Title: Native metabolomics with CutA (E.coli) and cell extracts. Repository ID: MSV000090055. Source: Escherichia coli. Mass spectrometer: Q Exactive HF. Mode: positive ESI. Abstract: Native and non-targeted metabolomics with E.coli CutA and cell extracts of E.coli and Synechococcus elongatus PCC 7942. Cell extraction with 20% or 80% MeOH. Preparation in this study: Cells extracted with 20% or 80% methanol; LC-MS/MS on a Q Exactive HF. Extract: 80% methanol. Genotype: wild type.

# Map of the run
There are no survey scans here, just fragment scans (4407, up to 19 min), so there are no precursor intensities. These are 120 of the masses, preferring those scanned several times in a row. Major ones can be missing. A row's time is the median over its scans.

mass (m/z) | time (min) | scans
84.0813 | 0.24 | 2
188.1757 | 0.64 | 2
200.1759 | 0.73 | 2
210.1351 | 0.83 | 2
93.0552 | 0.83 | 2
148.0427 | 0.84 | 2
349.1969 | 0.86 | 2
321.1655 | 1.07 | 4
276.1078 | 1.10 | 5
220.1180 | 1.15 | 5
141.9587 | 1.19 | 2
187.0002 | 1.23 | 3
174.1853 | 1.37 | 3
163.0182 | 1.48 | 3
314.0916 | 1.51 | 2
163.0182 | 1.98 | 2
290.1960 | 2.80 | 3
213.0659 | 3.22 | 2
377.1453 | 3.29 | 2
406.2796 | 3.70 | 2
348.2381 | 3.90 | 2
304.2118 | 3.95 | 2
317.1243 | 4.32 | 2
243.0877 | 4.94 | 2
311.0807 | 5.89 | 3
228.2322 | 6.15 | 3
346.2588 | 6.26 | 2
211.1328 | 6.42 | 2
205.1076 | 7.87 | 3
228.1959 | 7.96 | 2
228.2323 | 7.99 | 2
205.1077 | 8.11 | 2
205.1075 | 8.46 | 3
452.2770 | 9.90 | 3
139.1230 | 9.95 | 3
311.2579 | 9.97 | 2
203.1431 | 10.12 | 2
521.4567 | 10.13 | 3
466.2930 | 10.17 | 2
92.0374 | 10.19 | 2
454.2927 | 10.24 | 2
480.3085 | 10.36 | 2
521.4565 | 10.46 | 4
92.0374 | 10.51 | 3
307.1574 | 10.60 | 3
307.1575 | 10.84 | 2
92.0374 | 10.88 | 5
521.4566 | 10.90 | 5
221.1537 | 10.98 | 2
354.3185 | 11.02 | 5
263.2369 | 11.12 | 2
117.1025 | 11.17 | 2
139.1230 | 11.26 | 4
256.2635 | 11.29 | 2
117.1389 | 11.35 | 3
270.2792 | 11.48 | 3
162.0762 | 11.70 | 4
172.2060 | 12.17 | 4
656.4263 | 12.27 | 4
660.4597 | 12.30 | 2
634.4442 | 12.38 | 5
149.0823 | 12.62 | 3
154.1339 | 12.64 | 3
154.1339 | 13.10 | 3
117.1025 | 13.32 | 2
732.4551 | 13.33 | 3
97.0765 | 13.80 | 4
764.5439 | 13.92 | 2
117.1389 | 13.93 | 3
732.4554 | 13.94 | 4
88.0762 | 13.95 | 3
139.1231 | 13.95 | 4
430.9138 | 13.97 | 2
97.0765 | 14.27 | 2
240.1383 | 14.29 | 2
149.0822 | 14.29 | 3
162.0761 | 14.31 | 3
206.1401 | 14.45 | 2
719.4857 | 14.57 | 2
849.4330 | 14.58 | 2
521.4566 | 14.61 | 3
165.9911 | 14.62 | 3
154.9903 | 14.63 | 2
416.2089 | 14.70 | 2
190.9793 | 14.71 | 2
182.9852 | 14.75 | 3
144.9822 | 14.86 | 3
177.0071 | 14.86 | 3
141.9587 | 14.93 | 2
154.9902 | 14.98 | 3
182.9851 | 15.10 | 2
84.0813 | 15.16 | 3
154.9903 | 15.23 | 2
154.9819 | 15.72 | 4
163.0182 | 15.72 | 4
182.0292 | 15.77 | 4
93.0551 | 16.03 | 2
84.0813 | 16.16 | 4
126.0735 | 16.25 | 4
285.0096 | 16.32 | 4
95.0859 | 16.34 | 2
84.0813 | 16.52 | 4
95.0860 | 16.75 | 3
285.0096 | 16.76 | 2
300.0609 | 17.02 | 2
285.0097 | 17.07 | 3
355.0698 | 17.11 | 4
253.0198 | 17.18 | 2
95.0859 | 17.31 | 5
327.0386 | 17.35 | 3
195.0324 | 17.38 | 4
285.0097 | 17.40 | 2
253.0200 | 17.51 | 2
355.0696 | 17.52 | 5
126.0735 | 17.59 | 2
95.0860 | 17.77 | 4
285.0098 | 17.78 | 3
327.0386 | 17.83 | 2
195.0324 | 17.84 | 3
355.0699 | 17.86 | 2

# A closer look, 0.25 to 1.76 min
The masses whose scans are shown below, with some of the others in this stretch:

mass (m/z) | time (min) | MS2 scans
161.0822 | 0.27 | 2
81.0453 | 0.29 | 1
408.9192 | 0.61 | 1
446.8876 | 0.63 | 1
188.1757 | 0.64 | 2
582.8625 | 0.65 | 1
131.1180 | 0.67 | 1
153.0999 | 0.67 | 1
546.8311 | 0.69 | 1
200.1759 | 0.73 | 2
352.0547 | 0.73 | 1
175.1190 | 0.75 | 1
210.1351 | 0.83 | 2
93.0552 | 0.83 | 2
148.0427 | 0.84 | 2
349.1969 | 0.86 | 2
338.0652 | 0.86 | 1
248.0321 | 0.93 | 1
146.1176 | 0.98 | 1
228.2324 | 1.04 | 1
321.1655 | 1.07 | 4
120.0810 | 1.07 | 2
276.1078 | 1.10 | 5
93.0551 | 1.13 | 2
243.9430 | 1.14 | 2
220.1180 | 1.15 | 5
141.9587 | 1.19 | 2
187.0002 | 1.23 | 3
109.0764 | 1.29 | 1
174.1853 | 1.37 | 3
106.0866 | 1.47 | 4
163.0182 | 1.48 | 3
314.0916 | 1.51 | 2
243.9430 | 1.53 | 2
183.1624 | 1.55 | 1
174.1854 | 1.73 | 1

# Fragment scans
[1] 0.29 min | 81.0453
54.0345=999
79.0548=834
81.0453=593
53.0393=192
Precursor loses HCN to 54.0345. Formula: undetermined. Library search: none.

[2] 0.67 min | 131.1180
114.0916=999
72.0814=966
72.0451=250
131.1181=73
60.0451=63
The ion is C6H15N2O+. Estimated probability 1.00. Likely class: Carboximidic acids and derivatives. Possibly formed in the source.
Annotated peaks:
  131.1181: C6H15N2O+ (precursor)
  114.0916: C6H12NO+ (NH3 lost)
  72.0814: C4H10N+ (C2H5NO lost)
  72.0451: C3H6NO+ (C3H9N lost)
  60.0451: C2H6NO+ (C4H9N lost)

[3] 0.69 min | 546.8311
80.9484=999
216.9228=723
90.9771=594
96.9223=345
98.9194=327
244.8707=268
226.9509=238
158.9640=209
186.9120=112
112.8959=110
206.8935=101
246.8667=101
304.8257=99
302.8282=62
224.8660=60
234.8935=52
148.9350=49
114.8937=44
Reads as inorganic or metal-containing ion. Estimated probability 0.80.

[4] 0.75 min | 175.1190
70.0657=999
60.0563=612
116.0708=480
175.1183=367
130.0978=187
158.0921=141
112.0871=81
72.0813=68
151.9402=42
[M+H]+, C6H14N4O2, N=C(N)NCCCC(N)C(=O)O, Arginine [level 2]. Belongs to Organic acids and derivatives > Carboxylic acids and derivatives.
Annotated peaks:
  175.1183: C6H15N4O2+ (precursor)
  158.0921: C6H12N3O2+ (NH3 lost)
  130.0978: C5H12N3O+ (CH3NO lost)
  116.0708: C5H10NO2+ from *CCCC(N)C(=O)O
  112.0871: C5H10N3+ (CH5NO2 lost)
  72.0813: C4H10N+
  70.0657: C4H8N+

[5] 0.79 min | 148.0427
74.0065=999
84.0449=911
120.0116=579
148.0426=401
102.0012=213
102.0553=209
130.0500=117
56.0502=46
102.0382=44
The ion is C5H10NO2S+. Estimated probability 0.94. Likely class: Carboxylic acids and derivatives.
Annotated peaks:
  148.0426: C5H10NO2S+ (precursor)
  120.0116: C3H6NO2S+ (C2H4 lost)
  102.0553: C4H8NO2+ (CH2S lost)
  102.0382: C4H8NS+ (CH2O2 lost)
  102.0012: C3H4NOS+ (C2H6O lost)
  84.0449: C4H6NO+ (CH4OS lost)
  74.0065: C2H4NS+ (C3H6O2 lost)
  56.0502: C3H6N+ (C2H4O2S lost)

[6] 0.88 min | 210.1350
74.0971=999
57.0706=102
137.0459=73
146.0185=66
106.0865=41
Tentative formulas, best first: C9H16N5O+, score 0.60. Assuming C9H16N5O+: fragment formulas: 137.0459 C5H5N4O+, 74.0971 C4H12N+, 57.0706 C4H9+. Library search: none.

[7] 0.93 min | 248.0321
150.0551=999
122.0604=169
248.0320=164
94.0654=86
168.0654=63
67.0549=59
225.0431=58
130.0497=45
Pyridoxal 5'-phosphate, C8H10NO6P, [M+H]+, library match (level 2). SMILES O=P(O)(O)OCc1cnc(C)c(O)c1C=O. Belongs to Organoheterocyclic compounds > Pyridines and derivatives.
Annotated peaks:
  248.0320: C8H11NO6P+ (precursor)
  168.0654: C8H10NO3+ from *OCc1cnc(C)c(O)c1C=O
  150.0551: C8H8NO2+ from *Cc1cnc(C)c(O)c1C=O
  122.0604: C7H8NO+
  94.0654: C6H8N+
  67.0549: C5H7+

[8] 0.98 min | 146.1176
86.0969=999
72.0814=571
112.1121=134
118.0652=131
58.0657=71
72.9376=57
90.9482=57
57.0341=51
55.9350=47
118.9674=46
The ion is C7H16NO2+. Estimated probability 1.00. Likely class: Carboxylic acids and derivatives.
Annotated peaks:
  86.0969: C5H12N+ (C2H4O2 lost)
  72.0814: C4H10N+ (C3H6O2 lost)
  58.0657: C3H8N+ (C4H8O2 lost)
  57.0341: C3H5O+ (C4H11NO lost)

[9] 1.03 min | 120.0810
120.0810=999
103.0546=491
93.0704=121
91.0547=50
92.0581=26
The ion is C8H10N+. Estimated probability 1.00.
Annotated peaks:
  120.0810: C8H10N+ (precursor)
  103.0546: C8H7+ (NH3 lost)
  93.0704: C7H9+ (HCN lost)
  91.0547: C7H7+ (CH3N lost)

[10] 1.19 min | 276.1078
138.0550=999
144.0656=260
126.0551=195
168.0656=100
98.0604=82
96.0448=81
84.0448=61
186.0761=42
The ion is C11H18NO7+. Estimated probability 1.00. Likely class: Organooxygen compounds.
Annotated peaks:
  186.0761: C8H12NO4+ (C3H6O3 lost)
  168.0656: C8H10NO3+
  144.0656: C6H10NO3+
  138.0550: C7H8NO2+
  126.0551: C6H8NO2+
  98.0604: C5H8NO+
  96.0448: C5H6NO+
  84.0448: C4H6NO+

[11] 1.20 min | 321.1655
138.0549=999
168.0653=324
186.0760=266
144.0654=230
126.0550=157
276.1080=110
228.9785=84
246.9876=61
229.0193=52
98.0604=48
The ion is C13H25N2O7+. Estimated probability 1.00. Likely class: Organooxygen compounds.
Annotated peaks:
  276.1080: C11H18NO7+ (C2H7N lost)
  186.0760: C8H12NO4+
  168.0653: C8H10NO3+
  144.0654: C6H10NO3+
  138.0549: C7H8NO2+
  126.0550: C6H8NO2+
  98.0604: C5H8NO+

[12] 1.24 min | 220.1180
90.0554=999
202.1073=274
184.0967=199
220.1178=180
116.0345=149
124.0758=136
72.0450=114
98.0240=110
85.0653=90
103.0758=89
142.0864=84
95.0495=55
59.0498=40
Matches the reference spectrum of pantothenic acid. Formula C9H17NO5, ion [M+H]+, structure CC(C)(CO)C(O)C(=O)NCCC(=O)O. Belongs to Organic oxygen compounds > Organooxygen compounds.
Annotated peaks:
  220.1178: C9H18NO5+ (precursor)
  202.1073: C9H16NO4+ (H2O lost)
  184.0967: C9H14NO3+ (2 H2O lost)
  142.0864: C7H12NO2+ (C2H6O3 lost)
  124.0758: C7H10NO+
  116.0345: C4H6NO3+ from *C(=O)NCCC(=O)O
  103.0758: C5H11O2+ from *C(O)C(C)(C)CO
  98.0240: C4H4NO2+
  95.0495: C6H7O+
  90.0554: C3H8NO2+
  85.0653: C5H9O+
  72.0450: C3H6NO+
  59.0498: C3H7O+

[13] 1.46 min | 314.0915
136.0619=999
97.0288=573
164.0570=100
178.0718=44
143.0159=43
5'-Deoxy-5'-(methylsulfinyl)adenosine, C11H15N5O4S, [M+H]+, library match (level 2). SMILES CS(=O)CC1OC(n2cnc3c(N)ncnc32)C(O)C1O. Belongs to Nucleosides, nucleotides, and analogues / 5'-deoxyribonucleosides.
Annotated peaks:
  178.0718: C7H8N5O+
  164.0570: C6H6N5O+
  143.0159: C6H7O2S+
  136.0619: C5H6N5+ protonated adenine
  97.0288: C5H5O2+

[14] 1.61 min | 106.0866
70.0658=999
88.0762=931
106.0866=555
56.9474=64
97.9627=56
The ion is C4H12NO2+. Estimated probability 1.00.
Candidates for C4H11NO2 [M+H]+, with the chance of each:
  11% Diethanolamine, OCCNCCO
  11% 1-[hydroxy(methyl)amino]propan-2-ol, CC(O)CN(C)O
  78% not listed
Annotated peaks:
  106.0866: C4H12NO2+ (precursor)
  88.0762: C4H10NO+ (H2O lost)
  70.0658: C4H8N+ (2 H2O lost)

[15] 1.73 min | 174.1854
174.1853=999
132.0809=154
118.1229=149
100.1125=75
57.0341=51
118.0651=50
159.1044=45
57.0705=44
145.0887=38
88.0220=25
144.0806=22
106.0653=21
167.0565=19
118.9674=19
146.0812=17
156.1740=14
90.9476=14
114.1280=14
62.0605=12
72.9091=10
Ion C10H24NO+, likely [M+H]+ of C10H23NO; structure open.

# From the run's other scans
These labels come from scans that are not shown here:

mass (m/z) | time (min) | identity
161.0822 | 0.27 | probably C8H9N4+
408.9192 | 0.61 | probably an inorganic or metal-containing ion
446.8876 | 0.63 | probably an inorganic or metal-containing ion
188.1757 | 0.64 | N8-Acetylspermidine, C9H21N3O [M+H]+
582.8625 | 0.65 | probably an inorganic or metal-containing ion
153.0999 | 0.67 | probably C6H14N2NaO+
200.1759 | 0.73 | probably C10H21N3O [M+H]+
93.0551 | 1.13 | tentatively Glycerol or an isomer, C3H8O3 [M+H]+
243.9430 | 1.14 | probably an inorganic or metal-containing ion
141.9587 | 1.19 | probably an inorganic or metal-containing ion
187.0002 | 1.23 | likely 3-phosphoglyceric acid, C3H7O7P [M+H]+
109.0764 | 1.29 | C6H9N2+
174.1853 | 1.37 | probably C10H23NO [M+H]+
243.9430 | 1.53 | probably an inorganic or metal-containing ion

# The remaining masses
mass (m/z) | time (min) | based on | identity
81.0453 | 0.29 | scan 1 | unknown
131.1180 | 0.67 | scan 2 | C6H15N2O+
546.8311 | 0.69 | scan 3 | probably an inorganic or metal-containing ion
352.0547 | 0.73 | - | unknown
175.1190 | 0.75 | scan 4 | putatively Arginine, C6H14N4O2 [M+H]+
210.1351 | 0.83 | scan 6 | unknown
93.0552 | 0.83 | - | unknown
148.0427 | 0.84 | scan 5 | C5H10NO2S+
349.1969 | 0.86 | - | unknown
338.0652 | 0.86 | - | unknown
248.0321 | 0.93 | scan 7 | putatively Pyridoxal 5'-phosphate, C8H10NO6P [M+H]+
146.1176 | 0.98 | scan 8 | C7H16NO2+
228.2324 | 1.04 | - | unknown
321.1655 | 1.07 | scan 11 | C13H25N2O7+
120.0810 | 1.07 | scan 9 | C8H10N+
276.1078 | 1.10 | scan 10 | C11H18NO7+
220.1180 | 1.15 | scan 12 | putatively pantothenic acid, C9H17NO5 [M+H]+
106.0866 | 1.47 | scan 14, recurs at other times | C4H12NO2+ (perhaps background, or a peak's tail)
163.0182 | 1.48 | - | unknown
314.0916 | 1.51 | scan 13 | putatively 5'-Deoxy-5'-(methylsulfinyl)adenosine, C11H15N5O4S [M+H]+
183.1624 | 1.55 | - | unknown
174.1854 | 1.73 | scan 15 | probably C10H23NO [M+H]+